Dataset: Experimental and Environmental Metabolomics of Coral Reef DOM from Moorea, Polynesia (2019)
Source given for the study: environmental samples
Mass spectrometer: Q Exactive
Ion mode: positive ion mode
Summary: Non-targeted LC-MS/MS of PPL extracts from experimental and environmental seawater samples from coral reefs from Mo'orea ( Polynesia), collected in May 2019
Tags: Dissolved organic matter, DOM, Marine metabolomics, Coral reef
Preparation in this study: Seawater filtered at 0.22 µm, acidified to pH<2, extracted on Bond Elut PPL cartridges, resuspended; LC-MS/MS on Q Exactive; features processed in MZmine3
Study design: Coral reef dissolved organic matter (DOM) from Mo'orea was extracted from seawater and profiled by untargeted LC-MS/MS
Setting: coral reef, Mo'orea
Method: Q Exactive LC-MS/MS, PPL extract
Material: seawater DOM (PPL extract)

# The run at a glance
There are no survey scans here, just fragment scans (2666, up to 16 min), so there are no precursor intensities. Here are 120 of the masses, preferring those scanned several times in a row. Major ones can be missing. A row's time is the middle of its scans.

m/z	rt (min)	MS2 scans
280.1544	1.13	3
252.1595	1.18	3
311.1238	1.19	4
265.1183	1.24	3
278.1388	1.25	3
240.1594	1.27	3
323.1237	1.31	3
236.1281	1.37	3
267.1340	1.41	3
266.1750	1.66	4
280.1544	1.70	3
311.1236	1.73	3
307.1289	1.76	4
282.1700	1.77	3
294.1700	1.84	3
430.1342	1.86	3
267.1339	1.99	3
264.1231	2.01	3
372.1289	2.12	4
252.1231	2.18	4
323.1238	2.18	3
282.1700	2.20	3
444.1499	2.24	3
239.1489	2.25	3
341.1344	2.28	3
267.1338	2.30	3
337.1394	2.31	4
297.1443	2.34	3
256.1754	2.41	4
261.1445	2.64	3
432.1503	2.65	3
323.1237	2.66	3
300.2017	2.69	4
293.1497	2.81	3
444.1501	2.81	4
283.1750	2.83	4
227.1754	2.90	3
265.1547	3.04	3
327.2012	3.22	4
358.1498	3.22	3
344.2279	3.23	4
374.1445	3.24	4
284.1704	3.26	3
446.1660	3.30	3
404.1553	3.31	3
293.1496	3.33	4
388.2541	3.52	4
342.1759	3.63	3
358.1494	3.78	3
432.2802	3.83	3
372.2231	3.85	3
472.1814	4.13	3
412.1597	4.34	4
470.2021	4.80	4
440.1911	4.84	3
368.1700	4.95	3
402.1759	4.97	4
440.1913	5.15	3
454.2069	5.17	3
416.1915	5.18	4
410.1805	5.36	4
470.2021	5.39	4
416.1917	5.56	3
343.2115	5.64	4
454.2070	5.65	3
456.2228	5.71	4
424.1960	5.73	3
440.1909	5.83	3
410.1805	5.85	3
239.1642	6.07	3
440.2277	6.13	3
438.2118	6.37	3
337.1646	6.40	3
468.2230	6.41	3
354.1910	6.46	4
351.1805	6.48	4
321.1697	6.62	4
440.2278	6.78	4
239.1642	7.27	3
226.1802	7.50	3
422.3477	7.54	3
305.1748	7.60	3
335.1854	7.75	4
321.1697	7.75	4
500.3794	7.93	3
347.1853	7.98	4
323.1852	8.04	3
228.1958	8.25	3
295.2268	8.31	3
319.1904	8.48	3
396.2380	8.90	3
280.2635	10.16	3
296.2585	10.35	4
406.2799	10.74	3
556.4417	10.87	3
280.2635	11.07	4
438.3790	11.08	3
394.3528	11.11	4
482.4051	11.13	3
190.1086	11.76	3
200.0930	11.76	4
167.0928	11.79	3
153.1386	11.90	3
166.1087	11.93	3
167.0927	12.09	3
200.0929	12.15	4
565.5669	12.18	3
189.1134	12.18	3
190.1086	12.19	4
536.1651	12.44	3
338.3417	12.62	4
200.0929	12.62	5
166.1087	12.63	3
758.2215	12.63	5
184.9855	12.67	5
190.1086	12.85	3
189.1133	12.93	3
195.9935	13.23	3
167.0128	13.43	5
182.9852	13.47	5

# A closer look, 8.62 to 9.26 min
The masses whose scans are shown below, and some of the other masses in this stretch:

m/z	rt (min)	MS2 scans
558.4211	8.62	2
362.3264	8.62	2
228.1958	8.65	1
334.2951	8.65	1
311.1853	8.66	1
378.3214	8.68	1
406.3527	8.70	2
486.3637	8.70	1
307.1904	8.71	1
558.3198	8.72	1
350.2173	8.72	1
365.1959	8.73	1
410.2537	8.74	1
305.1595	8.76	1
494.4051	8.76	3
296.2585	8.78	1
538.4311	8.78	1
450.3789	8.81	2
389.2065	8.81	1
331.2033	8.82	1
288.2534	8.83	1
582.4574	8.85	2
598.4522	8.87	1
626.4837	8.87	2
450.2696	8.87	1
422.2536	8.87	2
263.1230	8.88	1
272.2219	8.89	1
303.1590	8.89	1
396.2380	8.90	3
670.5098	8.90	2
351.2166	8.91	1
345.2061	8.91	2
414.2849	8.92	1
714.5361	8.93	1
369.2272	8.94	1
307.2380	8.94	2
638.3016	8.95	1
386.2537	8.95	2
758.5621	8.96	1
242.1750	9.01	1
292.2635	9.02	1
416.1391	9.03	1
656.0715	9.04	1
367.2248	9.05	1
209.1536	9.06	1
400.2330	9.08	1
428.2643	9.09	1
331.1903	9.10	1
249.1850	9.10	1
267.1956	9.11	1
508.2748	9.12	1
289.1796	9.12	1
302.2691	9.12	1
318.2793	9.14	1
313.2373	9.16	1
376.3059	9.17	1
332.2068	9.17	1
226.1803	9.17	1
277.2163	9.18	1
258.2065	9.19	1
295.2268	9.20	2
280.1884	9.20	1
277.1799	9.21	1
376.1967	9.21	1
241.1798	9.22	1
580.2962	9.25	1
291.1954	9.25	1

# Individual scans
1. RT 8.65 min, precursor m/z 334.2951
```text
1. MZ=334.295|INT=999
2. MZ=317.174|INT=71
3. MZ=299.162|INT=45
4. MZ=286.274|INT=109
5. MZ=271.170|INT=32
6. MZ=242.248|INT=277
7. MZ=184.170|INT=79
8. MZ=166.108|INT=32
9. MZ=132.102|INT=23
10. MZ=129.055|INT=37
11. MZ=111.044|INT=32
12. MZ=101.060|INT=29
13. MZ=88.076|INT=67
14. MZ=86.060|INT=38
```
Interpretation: The ion is C18H40NO4+. Confidence 0.98.
Peak assignments: 86.060 = C4H8NO+; 88.076 = C4H10NO+; 101.060 = C5H9O2+; 111.044 = C6H7O2+; 129.055 = C6H9O3+; 132.102 = C6H14NO2+; 166.108 = C6H16NO4+; 242.248 = C15H32NO+ loss of C3H8O3; 286.274 = C17H36NO2+ loss of CH4O2; 334.295 = precursor

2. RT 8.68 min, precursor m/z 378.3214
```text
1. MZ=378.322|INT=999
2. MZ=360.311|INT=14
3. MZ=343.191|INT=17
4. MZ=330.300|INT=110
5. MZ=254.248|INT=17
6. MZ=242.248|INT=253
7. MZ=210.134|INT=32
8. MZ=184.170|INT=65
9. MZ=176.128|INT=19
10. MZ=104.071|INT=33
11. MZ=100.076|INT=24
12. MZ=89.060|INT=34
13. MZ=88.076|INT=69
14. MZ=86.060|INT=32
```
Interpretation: The ion is C20H44NO5+. Confidence 0.98.
Peak assignments: 86.060 = C4H8NO+; 88.076 = C4H10NO+; 100.076 = C5H10NO+; 104.071 = C4H10NO2+; 176.128 = C8H18NO3+; 184.170 = C11H22NO+; 210.134 = C8H20NO5+; 242.248 = C15H32NO+; 330.300 = C19H40NO3+ loss of CH4O2; 360.311 = C20H42NO4+ loss of H2O; 378.322 = precursor

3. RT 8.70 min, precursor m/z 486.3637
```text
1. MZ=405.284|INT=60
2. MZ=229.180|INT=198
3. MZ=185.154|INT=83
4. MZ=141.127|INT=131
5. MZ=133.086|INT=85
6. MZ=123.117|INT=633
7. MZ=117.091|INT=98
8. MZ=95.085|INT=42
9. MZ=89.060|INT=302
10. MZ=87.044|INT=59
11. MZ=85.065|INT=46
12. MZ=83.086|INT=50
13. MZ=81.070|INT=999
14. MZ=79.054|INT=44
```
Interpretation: Likely formula C23H48O9 ([M+NH4]+, ion C23H52NO9+). Confidence 0.89.
Peak assignments: 79.054 = C6H7+; 81.070 = C6H9+; 83.086 = C6H11+; 85.065 = C5H9O+; 87.044 = C4H7O2+; 89.060 = C4H9O2+; 95.085 = C7H11+; 117.091 = C6H13O2+; 123.117 = C9H15+; 133.086 = C6H13O3+; 141.127 = C9H17O+; 185.154 = C11H21O2+; 229.180 = C13H25O3+; 405.284 = C21H41O7+

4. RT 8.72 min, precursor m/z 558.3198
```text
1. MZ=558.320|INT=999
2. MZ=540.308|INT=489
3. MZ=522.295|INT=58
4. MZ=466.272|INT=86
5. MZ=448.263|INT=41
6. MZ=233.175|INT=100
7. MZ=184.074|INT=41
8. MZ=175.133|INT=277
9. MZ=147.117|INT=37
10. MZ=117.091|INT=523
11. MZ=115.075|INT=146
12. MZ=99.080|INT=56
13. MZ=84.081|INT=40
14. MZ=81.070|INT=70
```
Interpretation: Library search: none. Candidate ion formulas, none certain: C33H45NNaO5+ 0.25. Precursor loses H2O to 540.308. Small ions: 147.117 C11H15+, 117.091 C6H13O2+, 115.075 C6H11O2+, 99.080 C6H11O+, 84.081 C5H10N+, 81.070 C6H9+.

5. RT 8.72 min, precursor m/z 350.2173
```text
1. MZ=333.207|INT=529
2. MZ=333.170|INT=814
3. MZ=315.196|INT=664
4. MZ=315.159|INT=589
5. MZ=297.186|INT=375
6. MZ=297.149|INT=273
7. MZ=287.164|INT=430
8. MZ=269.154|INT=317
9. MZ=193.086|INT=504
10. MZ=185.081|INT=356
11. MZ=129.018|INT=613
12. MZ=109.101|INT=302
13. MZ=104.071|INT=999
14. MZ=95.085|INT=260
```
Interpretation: The ion is C16H32NO7+. A better scan would help confirm this. Confidence 0.98.
Peak assignments: 95.085 = C7H11+; 109.101 = C8H13+; 129.018 = C5H5O4+; 185.081 = C9H13O4+

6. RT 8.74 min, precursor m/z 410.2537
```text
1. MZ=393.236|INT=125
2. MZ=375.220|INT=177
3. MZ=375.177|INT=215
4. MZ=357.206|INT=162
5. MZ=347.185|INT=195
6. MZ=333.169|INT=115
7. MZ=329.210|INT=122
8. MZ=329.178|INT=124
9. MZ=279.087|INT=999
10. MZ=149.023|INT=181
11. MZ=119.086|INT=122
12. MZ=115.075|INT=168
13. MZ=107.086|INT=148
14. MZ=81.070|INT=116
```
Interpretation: Tentative composition C22H36NO6+. Confidence 0.69.
Peak assignments: 81.070 = C6H9+; 107.086 = C8H11+; 115.075 = C6H11O2+; 119.086 = C9H11+; 149.023 = C8H5O3+; 333.169 = C19H25O5+; 347.185 = C20H27O5+; 357.206 = C22H29O4+ loss of 2 H2O + NH3

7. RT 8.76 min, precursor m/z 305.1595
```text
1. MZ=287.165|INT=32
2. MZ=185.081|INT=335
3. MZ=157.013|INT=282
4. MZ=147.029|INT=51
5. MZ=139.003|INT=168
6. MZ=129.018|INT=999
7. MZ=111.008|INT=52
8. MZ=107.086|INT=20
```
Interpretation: [M+H]+ of C14H24O7; a weak lead is 1,3-Dibutyl citrate, CCCCOC(=O)CC(O)(CC(=O)OCCCC)C(=O)O or something close to it. Confidence 0.51.
Peak assignments: 111.008 = C5H3O3+; 129.018 = C5H5O4+; 147.029 = C5H7O5+; 157.013 = C6H5O5+; 185.081 = C9H13O4+

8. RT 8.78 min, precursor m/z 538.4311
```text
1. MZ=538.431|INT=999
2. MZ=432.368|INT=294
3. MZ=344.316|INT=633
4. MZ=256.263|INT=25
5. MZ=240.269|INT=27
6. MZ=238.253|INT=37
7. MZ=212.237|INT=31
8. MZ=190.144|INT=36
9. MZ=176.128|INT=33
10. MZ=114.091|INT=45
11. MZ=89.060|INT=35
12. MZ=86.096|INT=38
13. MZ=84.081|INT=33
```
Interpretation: Likely formula C28H59NO8 ([M+H]+, ion C28H60NO8+). Confidence 0.80.
Peak assignments: 84.081 = C5H10N+; 86.096 = C5H12N+; 114.091 = C6H12NO+; 176.128 = C8H18NO3+; 190.144 = C9H20NO3+; 212.237 = C14H30N+; 238.253 = C16H32N+; 240.269 = C16H34N+; 344.316 = C20H42NO3+; 432.368 = C24H50NO5+; 538.431 = precursor
Candidates for C28H59NO8 [M+H]+, with the chance of each: CCCCCCCCCCCCN(CCOCCOCCOCCO)CCOCCOCCOCCO (0.17); CCCCCCCCCCCCN(CCOCCOCCO)CCOCCOCCOCCOCCO (in silico) (0.15); something else (0.68)

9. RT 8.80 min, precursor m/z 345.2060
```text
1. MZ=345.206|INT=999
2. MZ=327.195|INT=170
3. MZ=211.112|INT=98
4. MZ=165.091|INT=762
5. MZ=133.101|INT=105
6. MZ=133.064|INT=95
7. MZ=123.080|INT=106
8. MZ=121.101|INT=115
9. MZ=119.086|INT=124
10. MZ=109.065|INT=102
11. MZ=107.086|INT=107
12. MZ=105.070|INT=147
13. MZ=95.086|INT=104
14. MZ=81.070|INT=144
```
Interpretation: The ion is C21H29O4+. Confidence 1.00.
Peak assignments: 81.070 = C6H9+; 95.086 = C7H11+; 105.070 = C8H9+; 107.086 = C8H11+; 109.065 = C7H9O+; 119.086 = C9H11+; 121.101 = C9H13+; 123.080 = C8H11O+; 133.064 = C9H9O+; 133.101 = C10H13+; 165.091 = C10H13O2+; 211.112 = C15H15O+; 327.195 = C21H27O3+ loss of H2O; 345.206 = precursor

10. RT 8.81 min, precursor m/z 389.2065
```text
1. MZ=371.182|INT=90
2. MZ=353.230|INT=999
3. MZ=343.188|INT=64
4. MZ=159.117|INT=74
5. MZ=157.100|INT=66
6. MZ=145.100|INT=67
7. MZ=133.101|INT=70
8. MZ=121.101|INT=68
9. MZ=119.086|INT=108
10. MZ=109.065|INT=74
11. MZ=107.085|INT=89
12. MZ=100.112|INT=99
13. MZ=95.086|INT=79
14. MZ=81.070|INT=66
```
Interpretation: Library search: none. Formula: undetermined. Precursor loses HCl to 353.230. Small ions: 159.117 C12H15+, 133.101 C10H13+, 119.086 C9H11+, 109.065 C7H9O+, 107.085 C8H11+, 100.112 C6H14N+, 95.086 C7H11+, 81.070 C6H9+.

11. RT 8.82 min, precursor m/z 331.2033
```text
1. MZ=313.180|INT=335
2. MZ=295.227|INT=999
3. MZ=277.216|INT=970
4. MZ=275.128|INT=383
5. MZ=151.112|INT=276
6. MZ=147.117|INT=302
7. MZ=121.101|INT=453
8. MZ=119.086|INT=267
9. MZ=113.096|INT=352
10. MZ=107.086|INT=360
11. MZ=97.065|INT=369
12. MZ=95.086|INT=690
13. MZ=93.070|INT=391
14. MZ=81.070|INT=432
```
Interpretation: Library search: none. Formula: undetermined. Precursor loses HCl to 295.227. Small ions: 151.112 C10H15O+, 147.117 C11H15+, 121.101 C9H13+, 119.086 C9H11+, 113.096 C7H13O+, 107.086 C8H11+, 97.065 C6H9O+, 95.086 C7H11+, 93.070 C7H9+, 81.070 C6H9+.

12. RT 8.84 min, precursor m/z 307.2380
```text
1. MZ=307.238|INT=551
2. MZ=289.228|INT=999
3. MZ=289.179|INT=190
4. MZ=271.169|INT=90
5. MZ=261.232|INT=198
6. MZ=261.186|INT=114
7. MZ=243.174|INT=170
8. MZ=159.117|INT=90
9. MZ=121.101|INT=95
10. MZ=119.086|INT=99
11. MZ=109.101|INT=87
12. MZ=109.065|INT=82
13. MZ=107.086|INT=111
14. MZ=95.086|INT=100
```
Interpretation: Likely formula C18H30N2O2 ([M+H]+, ion C18H31N2O2+). Confidence 0.70.
Peak assignments: 95.086 = C7H11+; 107.086 = C8H11+; 109.065 = C7H9O+; 109.101 = C8H13+; 119.086 = C9H11+; 121.101 = C9H13+; 159.117 = C12H15+; 243.174 = C17H23O+; 261.232 = C17H29N2+ loss of CH2O2; 289.228 = C18H29N2O+ loss of H2O; 307.238 = precursor

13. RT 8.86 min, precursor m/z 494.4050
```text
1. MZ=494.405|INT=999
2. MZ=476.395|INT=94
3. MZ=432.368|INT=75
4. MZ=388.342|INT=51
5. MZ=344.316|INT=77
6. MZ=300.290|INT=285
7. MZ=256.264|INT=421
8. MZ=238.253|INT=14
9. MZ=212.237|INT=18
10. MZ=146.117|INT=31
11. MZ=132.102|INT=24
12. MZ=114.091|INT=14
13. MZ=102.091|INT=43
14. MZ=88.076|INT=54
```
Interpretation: Likely formula C26H55NO7 ([M+H]+, ion C26H56NO7+). Confidence 0.85.
Peak assignments: 88.076 = C4H10NO+; 102.091 = C5H12NO+; 132.102 = C6H14NO2+; 146.117 = C7H16NO2+; 212.237 = C14H30N+; 256.264 = C16H34NO+; 300.290 = C18H38NO2+; 344.316 = C20H42NO3+; 388.342 = C22H46NO4+; 432.368 = C24H50NO5+ loss of C2H6O2; 476.395 = C26H54NO6+ loss of H2O; 494.405 = precursor
Candidates for C26H55NO7 [M+H]+, with the chance of each: CCCCCCCCCCCCN(CCOCCO)CCOCCOCCOCCOCCO (in silico) (0.09); CCCCCCCCCCCCN(CCOCCOCCO)CCOCCOCCOCCO (in silico) (0.05); CCCCCCCCCCCCN(CCO)CCOCCOCCOCCOCCOCCO (in silico) (0.03); something else (0.83)

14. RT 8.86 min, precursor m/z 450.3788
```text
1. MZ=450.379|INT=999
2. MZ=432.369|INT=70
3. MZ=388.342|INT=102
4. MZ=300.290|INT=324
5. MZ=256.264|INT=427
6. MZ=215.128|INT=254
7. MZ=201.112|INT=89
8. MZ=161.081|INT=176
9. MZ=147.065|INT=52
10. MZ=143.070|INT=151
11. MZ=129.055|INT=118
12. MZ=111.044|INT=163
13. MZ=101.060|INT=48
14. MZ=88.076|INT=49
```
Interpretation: The ion is C24H52NO6+. Confidence 0.99.
Peak assignments: 88.076 = C4H10NO+; 101.060 = C5H9O2+; 111.044 = C6H7O2+; 129.055 = C6H9O3+; 143.070 = C7H11O3+; 147.065 = C6H11O4+; 161.081 = C7H13O4+; 201.112 = C10H17O4+; 215.128 = C11H19O4+; 256.264 = C16H34NO+; 300.290 = C18H38NO2+; 388.342 = C22H46NO4+ loss of C2H6O2; 432.369 = C24H50NO5+ loss of H2O; 450.379 = precursor

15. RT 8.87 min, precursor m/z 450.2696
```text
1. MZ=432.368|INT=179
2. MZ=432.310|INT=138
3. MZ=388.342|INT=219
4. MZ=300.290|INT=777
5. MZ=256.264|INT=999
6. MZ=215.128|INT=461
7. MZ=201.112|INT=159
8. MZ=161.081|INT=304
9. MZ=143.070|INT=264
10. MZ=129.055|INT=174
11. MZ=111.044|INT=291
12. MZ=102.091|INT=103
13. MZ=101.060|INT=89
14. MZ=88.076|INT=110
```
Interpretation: The ion is C21H40NO9+. Confidence 0.93.
Peak assignments: 101.060 = C5H9O2+; 111.044 = C6H7O2+; 129.055 = C6H9O3+; 143.070 = C7H11O3+; 161.081 = C7H13O4+; 201.112 = C10H17O4+; 215.128 = C11H19O4+; 256.264 = C16H34NO+; 300.290 = C18H38NO2+

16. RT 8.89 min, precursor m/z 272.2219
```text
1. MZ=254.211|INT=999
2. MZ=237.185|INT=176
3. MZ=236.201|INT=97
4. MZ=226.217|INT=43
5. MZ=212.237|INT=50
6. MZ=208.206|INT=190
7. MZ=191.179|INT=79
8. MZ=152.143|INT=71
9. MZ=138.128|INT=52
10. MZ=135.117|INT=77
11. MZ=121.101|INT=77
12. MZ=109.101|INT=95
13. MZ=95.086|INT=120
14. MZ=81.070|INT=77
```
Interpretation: Likely formula C15H29NO3 ([M+H]+, ion C15H30NO3+). Confidence 0.98.
Peak assignments: 81.070 = C6H9+; 95.086 = C7H11+; 109.101 = C8H13+; 121.101 = C9H13+; 135.117 = C10H15+; 138.128 = C9H16N+; 152.143 = C10H18N+; 191.179 = C14H23+; 208.206 = C14H26N+ loss of CH2O2 + H2O; 226.217 = C14H28NO+ loss of CH2O2; 236.201 = C15H26NO+ loss of 2 H2O; 237.185 = C15H25O2+ loss of H2O + NH3; 254.211 = C15H28NO2+ loss of H2O
Candidates for C15H29NO3 [M+H]+, with the chance of each: 15-amino-15-oxopentadecanoic acid, NC(=O)CCCCCCCCCCCCCC(=O)O (in silico) (0.16); something else (0.84)

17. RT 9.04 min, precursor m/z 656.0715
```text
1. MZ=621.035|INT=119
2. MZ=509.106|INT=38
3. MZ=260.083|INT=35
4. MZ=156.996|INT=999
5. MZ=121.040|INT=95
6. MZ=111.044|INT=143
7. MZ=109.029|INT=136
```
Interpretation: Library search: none. Formula: undetermined. Precursor loses H2O + NH3 to 621.035. Small ions: 111.044 C6H7O2+, 109.029 C6H5O2+.

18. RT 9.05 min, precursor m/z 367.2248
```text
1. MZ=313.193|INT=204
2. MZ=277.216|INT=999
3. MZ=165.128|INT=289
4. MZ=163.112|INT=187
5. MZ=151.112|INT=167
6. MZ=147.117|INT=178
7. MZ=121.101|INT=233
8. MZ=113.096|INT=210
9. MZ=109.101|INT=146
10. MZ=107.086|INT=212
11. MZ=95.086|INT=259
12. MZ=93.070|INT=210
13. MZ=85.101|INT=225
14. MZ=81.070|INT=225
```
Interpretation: Tentative composition C18H36ClO5+. Confidence 0.61.
Peak assignments: 81.070 = C6H9+; 85.101 = C6H13+; 93.070 = C7H9+; 95.086 = C7H11+; 107.086 = C8H11+; 109.101 = C8H13+; 113.096 = C7H13O+; 121.101 = C9H13+; 147.117 = C11H15+; 151.112 = C10H15O+; 163.112 = C11H15O+; 165.128 = C11H17O+; 277.216 = C18H29O2+; 313.193 = C18H30ClO2+ loss of 3 H2O

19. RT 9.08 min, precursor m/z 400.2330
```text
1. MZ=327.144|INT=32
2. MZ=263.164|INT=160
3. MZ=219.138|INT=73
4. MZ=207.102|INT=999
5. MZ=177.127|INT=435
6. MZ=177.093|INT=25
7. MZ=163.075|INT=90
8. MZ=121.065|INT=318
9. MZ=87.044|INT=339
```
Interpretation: Likely formula C20H30O7 ([M+NH4]+, ion C20H34NO7+). Confidence 0.77. Likely class: Benzene and substituted derivatives.
Peak assignments: 87.044 = C4H7O2+; 121.065 = C8H9O+; 163.075 = C10H11O2+; 177.127 = C12H17O+; 207.102 = C12H15O3+; 219.138 = C14H19O2+; 263.164 = C16H23O3+
Candidates for C20H30O7 [M+NH4]+, with the chance of each: Cc1cc(CCC(=O)OCCOCCOCC(=O)O)cc(C(C)(C)C)c1O (in silico) (0.10); something else (0.90)

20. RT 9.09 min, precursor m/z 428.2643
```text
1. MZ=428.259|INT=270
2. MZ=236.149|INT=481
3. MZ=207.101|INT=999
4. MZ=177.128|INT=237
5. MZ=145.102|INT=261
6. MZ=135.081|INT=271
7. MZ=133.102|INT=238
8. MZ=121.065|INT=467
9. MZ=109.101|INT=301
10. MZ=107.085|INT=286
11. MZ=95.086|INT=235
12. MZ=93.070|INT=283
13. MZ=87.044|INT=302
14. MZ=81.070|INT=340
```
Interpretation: The ion is C22H38NO7+. Confidence 1.00.
Peak assignments: 81.070 = C6H9+; 87.044 = C4H7O2+; 93.070 = C7H9+; 95.086 = C7H11+; 107.085 = C8H11+; 109.101 = C8H13+; 121.065 = C8H9O+; 133.102 = C10H13+; 135.081 = C9H11O+; 145.102 = C11H13+; 177.128 = C12H17O+; 207.101 = C12H15O3+; 236.149 = C10H22NO5+

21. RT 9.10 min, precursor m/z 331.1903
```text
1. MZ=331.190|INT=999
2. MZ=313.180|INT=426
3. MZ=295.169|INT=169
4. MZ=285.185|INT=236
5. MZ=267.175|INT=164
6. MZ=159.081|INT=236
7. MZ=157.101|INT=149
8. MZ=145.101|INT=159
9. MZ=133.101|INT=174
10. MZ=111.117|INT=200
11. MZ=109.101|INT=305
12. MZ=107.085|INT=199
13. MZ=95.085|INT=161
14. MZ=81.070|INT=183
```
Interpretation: The ion is C20H27O4+. Confidence 1.00.
Peak assignments: 81.070 = C6H9+; 95.085 = C7H11+; 107.085 = C8H11+; 109.101 = C8H13+; 111.117 = C8H15+; 133.101 = C10H13+; 145.101 = C11H13+; 157.101 = C12H13+; 159.081 = C11H11O+; 267.175 = C19H23O+ loss of CH2O2 + H2O; 285.185 = C19H25O2+ loss of CH2O2; 295.169 = C20H23O2+ loss of 2 H2O; 313.180 = C20H25O3+ loss of H2O; 331.190 = precursor

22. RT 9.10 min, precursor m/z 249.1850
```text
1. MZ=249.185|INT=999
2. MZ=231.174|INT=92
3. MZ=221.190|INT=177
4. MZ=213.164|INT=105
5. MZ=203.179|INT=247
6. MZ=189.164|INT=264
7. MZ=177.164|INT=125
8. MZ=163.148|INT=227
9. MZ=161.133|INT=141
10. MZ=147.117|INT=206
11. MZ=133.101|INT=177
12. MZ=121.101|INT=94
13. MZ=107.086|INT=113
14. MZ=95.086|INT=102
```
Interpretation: The ion is C16H25O2+. Confidence 1.00.
Peak assignments: 95.086 = C7H11+; 107.086 = C8H11+; 121.101 = C9H13+; 133.101 = C10H13+; 147.117 = C11H15+; 161.133 = C12H17+ loss of C4H8O2; 163.148 = C12H19+ loss of C4H6O2; 177.164 = C13H21+ loss of C3H4O2; 189.164 = C14H21+ loss of C2H4O2; 203.179 = C15H23+ loss of CH2O2; 213.164 = C16H21+ loss of 2 H2O; 221.190 = C15H25O+ loss of CO; 231.174 = C16H23O+ loss of H2O; 249.185 = precursor

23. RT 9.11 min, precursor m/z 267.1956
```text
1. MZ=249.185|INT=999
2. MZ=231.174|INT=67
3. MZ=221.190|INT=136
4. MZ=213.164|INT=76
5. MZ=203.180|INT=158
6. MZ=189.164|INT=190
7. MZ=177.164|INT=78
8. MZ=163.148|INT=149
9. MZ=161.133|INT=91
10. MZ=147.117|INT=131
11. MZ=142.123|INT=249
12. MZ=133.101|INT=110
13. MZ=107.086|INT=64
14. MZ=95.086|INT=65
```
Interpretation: Likely formula C16H26O3 ([M+H]+, ion C16H27O3+). Confidence 0.96.
Peak assignments: 95.086 = C7H11+; 107.086 = C8H11+; 133.101 = C10H13+; 147.117 = C11H15+; 161.133 = C12H17+; 163.148 = C12H19+; 177.164 = C13H21+ loss of C3H6O3; 189.164 = C14H21+ loss of C2H6O3; 203.180 = C15H23+ loss of CH2O2 + H2O; 213.164 = C16H21+ loss of 3 H2O; 221.190 = C15H25O+ loss of CH2O2; 231.174 = C16H23O+ loss of 2 H2O; 249.185 = C16H25O2+ loss of H2O

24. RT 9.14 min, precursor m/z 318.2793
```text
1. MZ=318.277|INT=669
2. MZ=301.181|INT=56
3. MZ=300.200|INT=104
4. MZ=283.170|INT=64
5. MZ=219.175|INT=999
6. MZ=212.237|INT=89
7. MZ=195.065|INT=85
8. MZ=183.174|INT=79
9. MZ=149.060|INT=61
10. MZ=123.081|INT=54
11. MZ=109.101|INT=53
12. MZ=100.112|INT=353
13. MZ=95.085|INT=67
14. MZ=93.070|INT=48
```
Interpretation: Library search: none. Candidate ion formulas, none certain: C21H36NO+ 0.94. Top candidate: [M+H]+ of C21H35NO. Assuming C21H36NO+: fragment formulas: 219.175 C15H23O+, 212.237 C14H30N+, 183.174 C12H23O+, 123.081 C8H11O+, 109.101 C8H13+, 100.112 C6H14N+, 95.085 C7H11+, 93.070 C7H9+.

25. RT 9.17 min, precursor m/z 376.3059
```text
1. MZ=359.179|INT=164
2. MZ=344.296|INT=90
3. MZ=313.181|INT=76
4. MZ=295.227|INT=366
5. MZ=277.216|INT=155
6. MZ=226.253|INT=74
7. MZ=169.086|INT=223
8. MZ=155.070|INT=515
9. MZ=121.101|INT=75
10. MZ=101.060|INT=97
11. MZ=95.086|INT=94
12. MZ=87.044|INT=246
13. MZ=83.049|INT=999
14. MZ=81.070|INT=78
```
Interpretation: Tentative composition C20H42NO5+. Confidence 0.52.
Peak assignments: 81.070 = C6H9+; 83.049 = C5H7O+; 87.044 = C4H7O2+; 95.086 = C7H11+; 101.060 = C5H9O2+; 121.101 = C9H13+; 155.070 = C8H11O3+; 169.086 = C9H13O3+; 226.253 = C15H32N+; 277.216 = C18H29O2+; 295.227 = C18H31O3+

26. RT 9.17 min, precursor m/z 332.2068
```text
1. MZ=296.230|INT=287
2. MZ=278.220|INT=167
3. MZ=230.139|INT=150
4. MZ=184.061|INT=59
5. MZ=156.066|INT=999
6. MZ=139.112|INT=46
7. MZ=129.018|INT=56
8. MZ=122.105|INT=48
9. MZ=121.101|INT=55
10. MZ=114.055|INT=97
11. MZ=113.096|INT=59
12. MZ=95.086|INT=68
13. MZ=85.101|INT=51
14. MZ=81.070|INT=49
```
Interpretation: Likely formula C16H29NO6 ([M+H]+, ion C16H30NO6+). Confidence 0.87.
Peak assignments: 81.070 = C6H9+; 85.101 = C6H13+; 95.086 = C7H11+; 113.096 = C7H13O+; 114.055 = C5H8NO2+; 121.101 = C9H13+; 129.018 = C5H5O4+; 139.112 = C9H15O+; 156.066 = C7H10NO3+; 230.139 = C11H20NO4+

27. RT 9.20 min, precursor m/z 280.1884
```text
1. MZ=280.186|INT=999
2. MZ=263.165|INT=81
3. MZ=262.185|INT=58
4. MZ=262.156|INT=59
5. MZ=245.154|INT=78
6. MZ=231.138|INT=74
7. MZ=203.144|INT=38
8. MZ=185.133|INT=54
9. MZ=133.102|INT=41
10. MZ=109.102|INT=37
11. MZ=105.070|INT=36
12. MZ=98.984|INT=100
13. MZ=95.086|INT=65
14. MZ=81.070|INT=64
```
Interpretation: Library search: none. Formula: undetermined. Small ions: 109.102 C8H13+, 95.086 C7H11+, 81.070 C6H9+.

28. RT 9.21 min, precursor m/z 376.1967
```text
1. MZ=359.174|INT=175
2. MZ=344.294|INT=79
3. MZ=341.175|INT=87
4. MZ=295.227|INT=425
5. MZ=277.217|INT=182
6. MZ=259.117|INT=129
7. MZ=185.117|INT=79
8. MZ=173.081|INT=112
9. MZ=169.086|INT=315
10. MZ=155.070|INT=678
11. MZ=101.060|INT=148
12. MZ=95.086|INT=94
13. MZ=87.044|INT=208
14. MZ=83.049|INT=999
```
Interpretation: Likely formula C17H26O8 ([M+NH4]+, ion C17H30NO8+). Confidence 0.98. Likely class: Carboxylic acids and derivatives.
Peak assignments: 83.049 = C5H7O+; 87.044 = C4H7O2+; 95.086 = C7H11+; 101.060 = C5H9O2+; 155.070 = C8H11O3+; 169.086 = C9H13O3+; 173.081 = C8H13O4+; 185.117 = C10H17O3+; 259.117 = C12H19O6+

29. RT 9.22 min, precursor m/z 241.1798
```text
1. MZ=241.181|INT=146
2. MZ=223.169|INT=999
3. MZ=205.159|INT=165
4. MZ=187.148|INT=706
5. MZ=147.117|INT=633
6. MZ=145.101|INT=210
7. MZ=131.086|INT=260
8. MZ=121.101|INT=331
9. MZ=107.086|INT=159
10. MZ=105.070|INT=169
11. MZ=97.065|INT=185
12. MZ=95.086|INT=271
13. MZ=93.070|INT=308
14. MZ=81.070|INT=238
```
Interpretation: Tentatively the lipid FA 14:2;O (C14H24O3, [M+H]+). Confidence 0.51.
Peak assignments: 81.070 = C6H9+; 93.070 = C7H9+; 95.086 = C7H11+; 97.065 = C6H9O+; 105.070 = C8H9+; 107.086 = C8H11+; 121.101 = C9H13+; 131.086 = C10H11+; 145.101 = C11H13+; 147.117 = C11H15+; 187.148 = C14H19+ loss of 3 H2O; 205.159 = C14H21O+ loss of 2 H2O; 223.169 = C14H23O2+ loss of H2O; 241.181 = precursor

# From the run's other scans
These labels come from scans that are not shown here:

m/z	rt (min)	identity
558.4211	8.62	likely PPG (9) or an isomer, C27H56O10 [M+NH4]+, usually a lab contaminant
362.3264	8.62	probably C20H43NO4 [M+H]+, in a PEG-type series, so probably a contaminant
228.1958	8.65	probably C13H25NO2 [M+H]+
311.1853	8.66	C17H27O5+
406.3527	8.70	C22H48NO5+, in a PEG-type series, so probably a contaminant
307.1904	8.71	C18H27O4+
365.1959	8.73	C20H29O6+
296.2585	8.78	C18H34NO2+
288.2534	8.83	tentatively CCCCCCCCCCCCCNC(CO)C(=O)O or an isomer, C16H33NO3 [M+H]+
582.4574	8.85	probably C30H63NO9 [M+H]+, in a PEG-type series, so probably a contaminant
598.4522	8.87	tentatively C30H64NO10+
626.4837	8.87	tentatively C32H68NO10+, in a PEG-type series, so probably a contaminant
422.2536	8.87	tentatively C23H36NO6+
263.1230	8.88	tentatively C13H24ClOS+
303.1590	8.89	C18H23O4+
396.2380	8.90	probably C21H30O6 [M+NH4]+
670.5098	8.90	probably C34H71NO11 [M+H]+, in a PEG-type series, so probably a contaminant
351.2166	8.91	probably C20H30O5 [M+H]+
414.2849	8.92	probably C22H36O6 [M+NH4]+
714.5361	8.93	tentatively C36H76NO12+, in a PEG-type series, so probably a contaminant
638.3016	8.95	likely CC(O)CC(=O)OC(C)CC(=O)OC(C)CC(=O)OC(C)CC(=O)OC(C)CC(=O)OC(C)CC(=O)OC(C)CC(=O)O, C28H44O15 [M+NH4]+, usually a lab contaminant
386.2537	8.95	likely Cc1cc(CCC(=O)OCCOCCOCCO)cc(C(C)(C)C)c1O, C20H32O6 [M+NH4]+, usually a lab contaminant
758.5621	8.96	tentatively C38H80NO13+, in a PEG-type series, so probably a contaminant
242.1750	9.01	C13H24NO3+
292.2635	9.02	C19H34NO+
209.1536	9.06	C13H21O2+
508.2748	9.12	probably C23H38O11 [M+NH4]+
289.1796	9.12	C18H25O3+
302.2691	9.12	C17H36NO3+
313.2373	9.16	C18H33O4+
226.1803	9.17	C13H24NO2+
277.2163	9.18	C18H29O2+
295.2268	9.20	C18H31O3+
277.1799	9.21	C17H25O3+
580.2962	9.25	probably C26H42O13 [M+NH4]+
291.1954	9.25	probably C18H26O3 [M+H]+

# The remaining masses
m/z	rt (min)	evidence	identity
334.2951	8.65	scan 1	C18H40NO4+
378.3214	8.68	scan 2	C20H44NO5+
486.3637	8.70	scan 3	probably C23H48O9 [M+NH4]+
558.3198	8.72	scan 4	not assigned
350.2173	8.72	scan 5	probably C16H32NO7+
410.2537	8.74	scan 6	tentatively C22H36NO6+
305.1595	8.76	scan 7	tentatively 1,3-Dibutyl citrate or an isomer, C14H24O7 [M+H]+, usually a lab contaminant
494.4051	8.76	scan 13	probably C26H55NO7 [M+H]+, in a PEG-type series, so probably a contaminant
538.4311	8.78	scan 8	probably C28H59NO8 [M+H]+, in a PEG-type series, so probably a contaminant
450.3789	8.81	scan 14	C24H52NO6+, in a PEG-type series, so probably a contaminant
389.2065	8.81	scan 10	not assigned
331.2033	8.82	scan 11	not assigned
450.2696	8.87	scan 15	C21H40NO9+
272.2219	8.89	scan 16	probably C15H29NO3 [M+H]+
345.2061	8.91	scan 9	C21H29O4+
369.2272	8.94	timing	probably [M+H]+ of the molecule that gives 386.2537 (likely Cc1cc(CCC(=O)OCCOCCOCCO)cc(C(C)(C)C)c1O), usually a lab contaminant
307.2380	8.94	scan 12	probably C18H30N2O2 [M+H]+
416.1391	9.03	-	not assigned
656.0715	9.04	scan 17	not assigned
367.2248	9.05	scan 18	tentatively C18H36ClO5+
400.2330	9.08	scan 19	probably C20H30O7 [M+NH4]+
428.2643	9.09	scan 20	C22H38NO7+
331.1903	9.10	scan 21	C20H27O4+
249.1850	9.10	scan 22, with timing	probably [M+H-H2O]+ of the molecule that gives 267.1956 (C16H26O3)
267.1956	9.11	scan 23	probably C16H26O3 [M+H]+
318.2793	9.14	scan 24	not assigned
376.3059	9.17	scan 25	tentatively C20H42NO5+
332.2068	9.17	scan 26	probably C16H29NO6 [M+H]+
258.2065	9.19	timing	probably [M+NH4]+ of the molecule that gives 241.1798 (tentatively FA 14:2;O)
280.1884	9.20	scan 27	not assigned
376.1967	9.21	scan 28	probably C17H26O8 [M+NH4]+
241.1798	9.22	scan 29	tentatively FA 14:2;O, C14H24O3 [M+H]+

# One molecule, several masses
- At 8.95 min, 2 masses probably come from one molecule, likely Cc1cc(CCC(=O)OCCOCCOCCO)cc(C(C)(C)C)c1O (C20H32O6), usually a lab contaminant: 386.2537 [M+NH4]+ and 369.2272 [M+H]+.
- At 9.11 min, 2 masses probably come from one molecule, C16H26O3: 267.1956 [M+H]+ and 249.1850 [M+H-H2O]+.
- At 9.22 min, 2 masses probably come from one molecule, tentatively FA 14:2;O (C14H24O3): 241.1798 [M+H]+ and 258.2065 [M+NH4]+.